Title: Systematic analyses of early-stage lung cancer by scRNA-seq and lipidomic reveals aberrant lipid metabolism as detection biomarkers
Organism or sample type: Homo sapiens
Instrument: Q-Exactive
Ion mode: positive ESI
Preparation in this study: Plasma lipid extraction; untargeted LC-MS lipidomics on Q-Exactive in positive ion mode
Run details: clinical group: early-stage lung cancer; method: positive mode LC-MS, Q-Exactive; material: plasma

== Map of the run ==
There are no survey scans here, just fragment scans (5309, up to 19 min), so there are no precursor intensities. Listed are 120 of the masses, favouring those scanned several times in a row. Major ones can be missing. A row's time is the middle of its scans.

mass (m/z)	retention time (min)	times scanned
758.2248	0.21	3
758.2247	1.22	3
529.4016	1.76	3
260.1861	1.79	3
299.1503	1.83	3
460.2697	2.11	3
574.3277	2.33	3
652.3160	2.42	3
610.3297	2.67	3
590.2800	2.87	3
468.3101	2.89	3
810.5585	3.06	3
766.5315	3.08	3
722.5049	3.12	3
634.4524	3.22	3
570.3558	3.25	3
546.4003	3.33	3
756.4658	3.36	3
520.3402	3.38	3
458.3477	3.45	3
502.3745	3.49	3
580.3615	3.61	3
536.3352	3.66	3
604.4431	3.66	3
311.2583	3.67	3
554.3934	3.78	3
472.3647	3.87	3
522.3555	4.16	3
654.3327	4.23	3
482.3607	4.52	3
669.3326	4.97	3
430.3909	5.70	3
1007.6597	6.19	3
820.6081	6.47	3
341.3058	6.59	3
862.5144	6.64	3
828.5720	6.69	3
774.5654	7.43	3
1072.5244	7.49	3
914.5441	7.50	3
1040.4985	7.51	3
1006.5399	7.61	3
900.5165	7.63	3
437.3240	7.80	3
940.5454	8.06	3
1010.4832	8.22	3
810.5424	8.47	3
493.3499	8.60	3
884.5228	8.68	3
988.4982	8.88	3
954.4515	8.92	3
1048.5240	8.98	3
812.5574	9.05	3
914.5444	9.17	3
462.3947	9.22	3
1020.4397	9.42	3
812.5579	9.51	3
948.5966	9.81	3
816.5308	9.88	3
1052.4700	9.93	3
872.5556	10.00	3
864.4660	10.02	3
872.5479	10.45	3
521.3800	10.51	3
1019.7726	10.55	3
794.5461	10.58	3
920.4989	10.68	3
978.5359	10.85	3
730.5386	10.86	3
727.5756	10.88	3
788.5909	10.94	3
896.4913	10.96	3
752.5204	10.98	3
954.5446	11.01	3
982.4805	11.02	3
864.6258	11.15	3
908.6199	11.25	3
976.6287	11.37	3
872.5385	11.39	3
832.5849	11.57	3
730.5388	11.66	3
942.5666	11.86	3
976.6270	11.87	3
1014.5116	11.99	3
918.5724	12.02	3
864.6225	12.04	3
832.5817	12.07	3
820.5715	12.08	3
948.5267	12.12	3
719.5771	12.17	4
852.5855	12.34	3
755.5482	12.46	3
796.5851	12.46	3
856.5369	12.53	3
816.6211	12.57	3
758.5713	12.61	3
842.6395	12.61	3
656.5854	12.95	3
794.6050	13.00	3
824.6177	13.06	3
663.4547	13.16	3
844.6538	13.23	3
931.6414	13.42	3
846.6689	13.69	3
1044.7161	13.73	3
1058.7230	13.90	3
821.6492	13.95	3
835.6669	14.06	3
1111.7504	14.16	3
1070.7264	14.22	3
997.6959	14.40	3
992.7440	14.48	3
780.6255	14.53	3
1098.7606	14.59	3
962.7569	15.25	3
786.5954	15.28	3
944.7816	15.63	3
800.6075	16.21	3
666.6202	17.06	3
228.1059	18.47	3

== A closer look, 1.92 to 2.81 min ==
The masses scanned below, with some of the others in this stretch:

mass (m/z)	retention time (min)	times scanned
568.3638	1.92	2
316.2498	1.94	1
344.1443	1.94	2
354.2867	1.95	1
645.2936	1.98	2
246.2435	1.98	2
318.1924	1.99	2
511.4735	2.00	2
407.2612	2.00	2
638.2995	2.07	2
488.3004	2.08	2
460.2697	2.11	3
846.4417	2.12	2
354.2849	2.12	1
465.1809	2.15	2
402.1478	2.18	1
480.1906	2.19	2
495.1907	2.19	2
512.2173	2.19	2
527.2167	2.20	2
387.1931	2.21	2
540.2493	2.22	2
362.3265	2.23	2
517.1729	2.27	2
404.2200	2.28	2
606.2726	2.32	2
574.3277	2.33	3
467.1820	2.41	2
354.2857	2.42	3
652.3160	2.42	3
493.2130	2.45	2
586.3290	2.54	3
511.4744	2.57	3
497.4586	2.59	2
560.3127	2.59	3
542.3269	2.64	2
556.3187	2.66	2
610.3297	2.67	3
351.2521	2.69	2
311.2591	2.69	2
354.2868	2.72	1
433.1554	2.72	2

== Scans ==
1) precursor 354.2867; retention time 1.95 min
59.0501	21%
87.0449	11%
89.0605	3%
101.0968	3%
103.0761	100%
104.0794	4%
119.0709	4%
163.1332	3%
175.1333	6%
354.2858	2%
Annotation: C17H40NO6+; most likely C17H36O6 as [M+NH4]+. No structure assigned.
Peaks:
  m/z 59.0501 C3H7O+
  m/z 87.0449 C4H7O2+
  m/z 103.0761 C5H11O2+
  m/z 119.0709 C5H11O3+
  m/z 175.1333 C9H19O3+
  m/z 354.2858 C17H40NO6+ precursor
Chance of each structure for C17H36O6 [M+NH4]+:
  CCCCOCCOCCOCOCCOCCOCCCC 0.42
  something else 0.58

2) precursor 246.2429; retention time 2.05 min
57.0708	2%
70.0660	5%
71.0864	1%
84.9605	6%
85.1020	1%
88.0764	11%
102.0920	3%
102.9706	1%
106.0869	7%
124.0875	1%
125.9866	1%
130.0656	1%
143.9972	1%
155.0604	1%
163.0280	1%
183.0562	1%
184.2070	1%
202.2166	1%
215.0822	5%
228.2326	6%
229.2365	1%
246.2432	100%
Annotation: The ion is C14H32NO2+.
Peaks:
  m/z 57.0708 C4H9+ loss of C10H23NO2
  m/z 71.0864 C5H11+ loss of C9H21NO2
  m/z 85.1020 C6H13+ loss of C8H19NO2
  m/z 184.2070 C12H26N+ loss of C2H6O2
  m/z 202.2166 C12H28NO+ loss of C2H4O
  m/z 228.2326 C14H30NO+ loss of H2O
  m/z 246.2432 C14H32NO2+ precursor

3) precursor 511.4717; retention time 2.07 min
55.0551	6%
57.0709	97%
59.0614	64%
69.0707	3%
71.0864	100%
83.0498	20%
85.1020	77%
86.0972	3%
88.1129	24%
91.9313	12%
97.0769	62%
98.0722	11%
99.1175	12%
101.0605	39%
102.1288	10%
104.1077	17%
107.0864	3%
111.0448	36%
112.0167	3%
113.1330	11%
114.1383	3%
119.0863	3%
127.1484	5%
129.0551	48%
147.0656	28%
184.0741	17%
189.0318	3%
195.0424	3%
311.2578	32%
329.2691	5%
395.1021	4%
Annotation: The ion is C32H63O4+.
Peaks:
  m/z 55.0551 C4H7+
  m/z 57.0709 C4H9+
  m/z 71.0864 C5H11+
  m/z 83.0498 C5H7O+
  m/z 85.1020 C6H13+
  m/z 99.1175 C7H15+
  m/z 101.0605 C5H9O2+
  m/z 111.0448 C6H7O2+
  m/z 113.1330 C8H17+
  m/z 127.1484 C9H19+
  m/z 129.0551 C6H9O3+
  m/z 147.0656 C6H11O4+
  m/z 311.2578 C19H35O3+
  m/z 329.2691 C19H37O4+ loss of C13H26

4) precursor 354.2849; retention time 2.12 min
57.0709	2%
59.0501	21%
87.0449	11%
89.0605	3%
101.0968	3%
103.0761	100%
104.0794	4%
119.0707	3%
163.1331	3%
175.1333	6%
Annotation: C17H40NO6+; most likely C17H36O6 as [M+NH4]+. No structure assigned.
Peaks:
  m/z 59.0501 C3H7O+
  m/z 87.0449 C4H7O2+
  m/z 103.0761 C5H11O2+
  m/z 175.1333 C9H19O3+
Chance of each structure for C17H36O6 [M+NH4]+:
  CCCCOCCOCCOCOCCOCCOCCCC 0.42
  something else 0.58

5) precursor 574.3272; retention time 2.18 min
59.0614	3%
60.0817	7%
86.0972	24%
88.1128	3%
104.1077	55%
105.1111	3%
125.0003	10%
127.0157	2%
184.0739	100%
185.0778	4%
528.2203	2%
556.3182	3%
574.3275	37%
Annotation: The ion is C26H54ClNO8P+.
Peaks:
  m/z 60.0817 C3H10N+
  m/z 86.0972 C5H12N+
  m/z 104.1077 C5H14NO+
  m/z 574.3275 C26H54ClNO8P+ precursor
Chance of each structure for C26H54ClNO8P [M]+:
  CCCCCCCCC(O)C(Cl)CCCCCCCC(=O)OC(CO)CO[P+]([O-])(O)OCC[N+](C)(C)C 0.14
  something else 0.86

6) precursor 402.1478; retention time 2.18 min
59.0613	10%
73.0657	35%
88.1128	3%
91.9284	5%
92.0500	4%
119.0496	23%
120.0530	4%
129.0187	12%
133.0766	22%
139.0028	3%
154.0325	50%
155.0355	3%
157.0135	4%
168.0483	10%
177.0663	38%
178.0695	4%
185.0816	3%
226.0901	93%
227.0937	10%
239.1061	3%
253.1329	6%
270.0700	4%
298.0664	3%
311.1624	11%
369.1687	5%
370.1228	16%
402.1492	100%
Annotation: [M+H]+ of C20H23N3O4S; a weak lead is COCCCOc1ccnc(CSc2nc3c(C(=O)OC)cccc3[nH]2)c1C or something close to it. Class: Benzimidazoles.
Peaks:
  m/z 59.0613 C2H7N2+
  m/z 73.0657 C4H9O+
  m/z 92.0500 C6H6N+
  m/z 119.0496 C8H7O+
  m/z 129.0187 C5H5O4+
  m/z 133.0766 C8H9N2+
  m/z 154.0325 C7H8NOS+
  m/z 168.0483 C8H10NOS+
  m/z 177.0663 C9H9N2O2+
  m/z 226.0901 C11H16NO2S+ loss of C9H8N2O2
  m/z 311.1624 C19H23N2S+ loss of CHNO4
  m/z 370.1228 C19H20N3O3S+ loss of CH4O
  m/z 402.1492 C20H24N3O4S+ precursor

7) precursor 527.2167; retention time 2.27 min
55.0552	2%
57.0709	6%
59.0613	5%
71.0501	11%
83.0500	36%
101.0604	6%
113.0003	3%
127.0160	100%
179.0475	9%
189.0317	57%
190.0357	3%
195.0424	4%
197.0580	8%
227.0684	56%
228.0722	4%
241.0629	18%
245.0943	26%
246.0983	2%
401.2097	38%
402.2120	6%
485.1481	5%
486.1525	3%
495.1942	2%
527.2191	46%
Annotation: C22H41O10P2+; most likely C22H40O10P2 as [M+H]+. No structure assigned.
Peaks:
  m/z 57.0709 C4H9+
  m/z 71.0501 C4H7O+
  m/z 83.0500 C5H7O+
  m/z 101.0604 C5H9O2+
  m/z 127.0160 C2H8O4P+
  m/z 179.0475 C6H12O4P+
  m/z 189.0317 C7H10O4P+
  m/z 195.0424 C6H12O5P+
  m/z 197.0580 C6H14O5P+
  m/z 227.0684 C7H16O6P+
  m/z 241.0629 C11H14O4P+
  m/z 245.0943 C11H18O4P+
  m/z 401.2097 C20H34O6P+ loss of C2H7O4P
  m/z 527.2191 C22H41O10P2+ precursor
Chance of each structure for C22H40O10P2 [M+H]+:
  COP(=O)(OC)OCC(CO)(CO)COP(=O)(OC)Oc1ccc(C(C)(C)C)cc1C(C)(C)C (in silico) 0.13
  COP(=O)(OC)OCC(CO)(CO)COP(=O)(OC)Oc1c(C(C)(C)C)cccc1C(C)(C)C (in silico) 0.04
  something else 0.83

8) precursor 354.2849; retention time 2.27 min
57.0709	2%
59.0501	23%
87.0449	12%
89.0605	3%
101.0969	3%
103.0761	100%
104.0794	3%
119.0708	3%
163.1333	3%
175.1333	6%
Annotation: C17H40NO6+; most likely C17H36O6 as [M+NH4]+. No structure assigned. Class: Organooxygen compounds.
Peaks:
  m/z 59.0501 C3H7O+
  m/z 87.0449 C4H7O2+
  m/z 103.0761 C5H11O2+
  m/z 175.1333 C9H19O3+
Chance of each structure for C17H36O6 [M+NH4]+:
  CCCCOCCOCCOCOCCOCCOCCCC 0.42
  something else 0.58

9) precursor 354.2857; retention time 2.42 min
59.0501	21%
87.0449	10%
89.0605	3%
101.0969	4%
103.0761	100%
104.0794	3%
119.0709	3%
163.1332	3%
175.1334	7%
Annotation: C17H40NO6+; most likely C17H36O6 as [M+NH4]+. No structure assigned. Class: Organooxygen compounds.
Peaks:
  m/z 59.0501 C3H7O+
  m/z 87.0449 C4H7O2+
  m/z 103.0761 C5H11O2+
  m/z 175.1334 C9H19O3+
Chance of each structure for C17H36O6 [M+NH4]+:
  CCCCOCCOCCOCOCCOCCOCCCC 0.42
  something else 0.58

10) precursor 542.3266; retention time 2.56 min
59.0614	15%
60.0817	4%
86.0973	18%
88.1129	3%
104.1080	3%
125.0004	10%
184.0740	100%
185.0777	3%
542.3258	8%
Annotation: LPC 20:5, C28H48NO7P, [M+H]+; lysophosphatidylcholine by its class-specific fragments.
Peaks:
  m/z 86.0973 C5H12N+
  m/z 125.0004 C2H6O4P+
  m/z 542.3258 C28H49NO7P+ precursor

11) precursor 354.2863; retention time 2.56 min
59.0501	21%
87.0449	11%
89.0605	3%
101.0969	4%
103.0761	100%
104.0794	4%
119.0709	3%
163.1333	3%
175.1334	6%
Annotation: C17H40NO6+; most likely C17H36O6 as [M+NH4]+. No structure assigned.
Peaks:
  m/z 59.0501 C3H7O+
  m/z 87.0449 C4H7O2+
  m/z 103.0761 C5H11O2+
  m/z 175.1334 C9H19O3+
Chance of each structure for C17H36O6 [M+NH4]+:
  CCCCOCCOCCOCOCCOCCOCCCC 0.42
  something else 0.58

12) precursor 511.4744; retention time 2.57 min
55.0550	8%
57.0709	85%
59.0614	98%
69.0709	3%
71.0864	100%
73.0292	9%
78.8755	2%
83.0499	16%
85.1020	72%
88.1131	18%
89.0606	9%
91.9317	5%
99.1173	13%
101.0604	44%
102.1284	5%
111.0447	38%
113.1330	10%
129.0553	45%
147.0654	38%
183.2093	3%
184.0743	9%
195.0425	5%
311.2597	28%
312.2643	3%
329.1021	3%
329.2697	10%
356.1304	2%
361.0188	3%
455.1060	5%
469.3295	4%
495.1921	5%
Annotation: The ion is C32H63O4+. Class: Fatty Acyls.
Peaks:
  m/z 55.0550 C4H7+
  m/z 57.0709 C4H9+
  m/z 71.0864 C5H11+
  m/z 73.0292 C3H5O2+
  m/z 83.0499 C5H7O+
  m/z 85.1020 C6H13+
  m/z 99.1173 C7H15+
  m/z 101.0604 C5H9O2+
  m/z 111.0447 C6H7O2+
  m/z 113.1330 C8H17+
  m/z 129.0553 C6H9O3+
  m/z 147.0654 C6H11O4+
  m/z 311.2597 C19H35O3+
  m/z 329.2697 C19H37O4+ loss of C13H26

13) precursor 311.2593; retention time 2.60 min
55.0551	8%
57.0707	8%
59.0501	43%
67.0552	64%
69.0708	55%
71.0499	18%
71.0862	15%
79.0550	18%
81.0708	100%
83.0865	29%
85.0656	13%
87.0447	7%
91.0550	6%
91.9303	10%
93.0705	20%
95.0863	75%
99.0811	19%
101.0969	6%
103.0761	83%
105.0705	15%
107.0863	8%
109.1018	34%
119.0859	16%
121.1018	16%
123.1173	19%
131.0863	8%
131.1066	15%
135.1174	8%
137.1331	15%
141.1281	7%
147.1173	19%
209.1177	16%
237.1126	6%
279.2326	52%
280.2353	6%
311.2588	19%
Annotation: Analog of FA 18:2; mass difference +30.0106, +CH2O. So [M+H]+ of C19H34O3. Treat the relationship as a lead only.
Peaks:
  m/z 55.0551 C4H7+
  m/z 57.0707 C4H9+
  m/z 59.0501 C3H7O+
  m/z 67.0552 C5H7+
  m/z 69.0708 C5H9+
  m/z 71.0499 C4H7O+
  m/z 71.0862 C5H11+
  m/z 79.0550 C6H7+
  m/z 81.0708 C6H9+
  m/z 83.0865 C6H11+
  m/z 85.0656 C5H9O+
  m/z 91.0550 C7H7+
  m/z 93.0705 C7H9+
  m/z 95.0863 C7H11+
  m/z 99.0811 C6H11O+
  m/z 101.0969 C6H13O+
  m/z 103.0761 C5H11O2+
  m/z 105.0705 C8H9+
  m/z 107.0863 C8H11+
  m/z 109.1018 C8H13+
  m/z 119.0859 C9H11+
  m/z 121.1018 C9H13+ loss of C10H22O3
  m/z 123.1173 C9H15+ loss of C10H20O3
  m/z 131.0863 C10H11+
  m/z 135.1174 C10H15+ loss of C9H20O3
  m/z 137.1331 C10H17+ loss of C9H18O3
  m/z 141.1281 C9H17O+ loss of C10H18O2
  m/z 147.1173 C11H15+
  m/z 311.2588 C19H35O3+ precursor

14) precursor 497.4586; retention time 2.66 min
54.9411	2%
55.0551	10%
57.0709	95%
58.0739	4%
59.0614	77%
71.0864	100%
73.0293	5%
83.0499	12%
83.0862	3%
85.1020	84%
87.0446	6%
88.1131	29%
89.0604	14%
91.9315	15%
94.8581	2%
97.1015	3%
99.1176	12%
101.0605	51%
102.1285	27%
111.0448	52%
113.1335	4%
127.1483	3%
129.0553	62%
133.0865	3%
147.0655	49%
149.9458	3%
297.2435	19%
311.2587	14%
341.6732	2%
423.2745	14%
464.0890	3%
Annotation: The ion is C31H61O4+. Class: Fatty Acyls.
Peaks:
  m/z 55.0551 C4H7+
  m/z 57.0709 C4H9+
  m/z 71.0864 C5H11+
  m/z 73.0293 C3H5O2+
  m/z 83.0499 C5H7O+
  m/z 85.1020 C6H13+
  m/z 87.0446 C4H7O2+
  m/z 99.1176 C7H15+
  m/z 101.0605 C5H9O2+
  m/z 111.0448 C6H7O2+
  m/z 129.0553 C6H9O3+
  m/z 147.0655 C6H11O4+
  m/z 297.2435 C18H33O3+
  m/z 311.2587 C19H35O3+ loss of C12H26O

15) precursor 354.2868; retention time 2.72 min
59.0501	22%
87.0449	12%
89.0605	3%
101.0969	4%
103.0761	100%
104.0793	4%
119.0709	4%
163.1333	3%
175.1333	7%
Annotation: C17H40NO6+; most likely C17H36O6 as [M+NH4]+. No structure assigned.
Peaks:
  m/z 59.0501 C3H7O+
  m/z 87.0449 C4H7O2+
  m/z 103.0761 C5H11O2+
  m/z 175.1333 C9H19O3+
Chance of each structure for C17H36O6 [M+NH4]+:
  CCCCOCCOCCOCOCCOCCOCCCC 0.42
  something else 0.58

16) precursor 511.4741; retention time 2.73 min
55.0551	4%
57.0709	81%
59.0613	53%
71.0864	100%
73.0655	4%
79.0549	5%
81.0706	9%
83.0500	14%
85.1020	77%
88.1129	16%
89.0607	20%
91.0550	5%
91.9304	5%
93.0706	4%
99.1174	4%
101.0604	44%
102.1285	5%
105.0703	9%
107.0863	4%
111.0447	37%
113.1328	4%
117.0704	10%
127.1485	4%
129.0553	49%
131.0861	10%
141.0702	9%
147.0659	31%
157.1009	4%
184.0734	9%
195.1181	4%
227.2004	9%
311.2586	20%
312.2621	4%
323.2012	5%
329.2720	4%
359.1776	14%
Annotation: The ion is C32H63O4+. Class: Fatty Acyls.
Peaks:
  m/z 55.0551 C4H7+
  m/z 57.0709 C4H9+
  m/z 71.0864 C5H11+
  m/z 79.0549 C6H7+
  m/z 81.0706 C6H9+
  m/z 83.0500 C5H7O+
  m/z 85.1020 C6H13+
  m/z 91.0550 C7H7+
  m/z 99.1174 C7H15+
  m/z 101.0604 C5H9O2+
  m/z 105.0703 C8H9+
  m/z 107.0863 C8H11+
  m/z 111.0447 C6H7O2+
  m/z 113.1328 C8H17+
  m/z 117.0704 C9H9+
  m/z 129.0553 C6H9O3+
  m/z 131.0861 C10H11+
  m/z 147.0659 C6H11O4+
  m/z 227.2004 C14H27O2+
  m/z 311.2586 C19H35O3+

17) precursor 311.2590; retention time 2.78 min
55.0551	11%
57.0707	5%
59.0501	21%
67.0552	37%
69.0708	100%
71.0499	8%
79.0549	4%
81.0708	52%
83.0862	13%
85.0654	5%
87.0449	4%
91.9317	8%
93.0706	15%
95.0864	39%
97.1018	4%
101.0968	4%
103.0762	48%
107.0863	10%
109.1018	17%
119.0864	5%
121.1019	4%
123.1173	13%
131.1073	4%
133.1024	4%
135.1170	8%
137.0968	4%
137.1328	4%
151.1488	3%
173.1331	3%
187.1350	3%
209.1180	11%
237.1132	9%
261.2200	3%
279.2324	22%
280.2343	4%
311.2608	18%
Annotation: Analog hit: FA 18:2 | [M+H]+ | delta +30.0106 | +CH2O. That gives C19H34O3 ([M+H]+). Treat the relationship as a lead only.
Peaks:
  m/z 55.0551 C4H7+
  m/z 57.0707 C4H9+
  m/z 59.0501 C3H7O+
  m/z 67.0552 C5H7+
  m/z 69.0708 C5H9+
  m/z 71.0499 C4H7O+
  m/z 79.0549 C6H7+
  m/z 81.0708 C6H9+
  m/z 83.0862 C6H11+
  m/z 85.0654 C5H9O+
  m/z 93.0706 C7H9+
  m/z 95.0864 C7H11+
  m/z 97.1018 C7H13+
  m/z 101.0968 C6H13O+
  m/z 103.0762 C5H11O2+
  m/z 107.0863 C8H11+
  m/z 109.1018 C8H13+
  m/z 119.0864 C9H11+
  m/z 121.1019 C9H13+ loss of C10H22O3
  m/z 123.1173 C9H15+ loss of C10H20O3
  m/z 133.1024 C10H13+
  m/z 135.1170 C10H15+ loss of C9H20O3
  m/z 137.0968 C9H13O+ loss of C10H22O2
  m/z 137.1328 C10H17+ loss of C9H18O3
  m/z 311.2608 C19H35O3+ precursor

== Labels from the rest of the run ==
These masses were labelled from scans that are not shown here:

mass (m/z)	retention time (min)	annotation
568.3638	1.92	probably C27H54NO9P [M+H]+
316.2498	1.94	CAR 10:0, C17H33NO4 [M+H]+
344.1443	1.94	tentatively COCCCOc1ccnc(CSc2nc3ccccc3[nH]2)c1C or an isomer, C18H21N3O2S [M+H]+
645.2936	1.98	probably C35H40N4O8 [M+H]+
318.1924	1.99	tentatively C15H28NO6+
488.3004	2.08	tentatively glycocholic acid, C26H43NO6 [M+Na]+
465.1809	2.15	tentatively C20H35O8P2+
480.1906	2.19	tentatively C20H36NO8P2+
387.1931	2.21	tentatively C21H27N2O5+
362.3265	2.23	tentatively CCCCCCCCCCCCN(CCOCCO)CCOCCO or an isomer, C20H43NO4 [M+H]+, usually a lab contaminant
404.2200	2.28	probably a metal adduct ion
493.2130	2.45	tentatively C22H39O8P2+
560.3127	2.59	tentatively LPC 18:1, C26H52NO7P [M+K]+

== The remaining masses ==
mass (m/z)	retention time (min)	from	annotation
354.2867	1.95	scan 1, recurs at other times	probably C17H36O6 [M+NH4]+ (perhaps background, or a peak's tail)
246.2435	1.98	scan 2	C14H32NO2+
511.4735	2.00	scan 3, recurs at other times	C32H63O4+ (perhaps background, or a peak's tail)
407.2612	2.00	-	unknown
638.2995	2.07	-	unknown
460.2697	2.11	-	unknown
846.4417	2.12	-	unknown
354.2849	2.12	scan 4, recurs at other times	probably C17H36O6 [M+NH4]+ (perhaps background, or a peak's tail)
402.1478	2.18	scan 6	tentatively COCCCOc1ccnc(CSc2nc3c(C(=O)OC)cccc3[nH]2)c1C or an isomer, C20H23N3O4S [M+H]+
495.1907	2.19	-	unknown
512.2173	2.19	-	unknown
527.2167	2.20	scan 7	probably C22H40O10P2 [M+H]+
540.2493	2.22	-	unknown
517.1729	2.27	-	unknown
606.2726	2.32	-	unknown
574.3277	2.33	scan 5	C26H54ClNO8P+
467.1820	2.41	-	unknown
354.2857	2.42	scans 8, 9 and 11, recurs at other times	probably C17H36O6 [M+NH4]+ (perhaps background, or a peak's tail)
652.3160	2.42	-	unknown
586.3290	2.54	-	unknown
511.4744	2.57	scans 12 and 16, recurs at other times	C32H63O4+ (perhaps background, or a peak's tail)
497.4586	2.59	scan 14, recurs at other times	C31H61O4+ (perhaps background, or a peak's tail)
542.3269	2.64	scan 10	LPC 20:5, C28H48NO7P [M+H]+
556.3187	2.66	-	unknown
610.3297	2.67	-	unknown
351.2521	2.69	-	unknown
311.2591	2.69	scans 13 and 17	probably C19H34O3 [M+H]+
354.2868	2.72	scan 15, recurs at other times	probably C17H36O6 [M+NH4]+ (perhaps background, or a peak's tail)
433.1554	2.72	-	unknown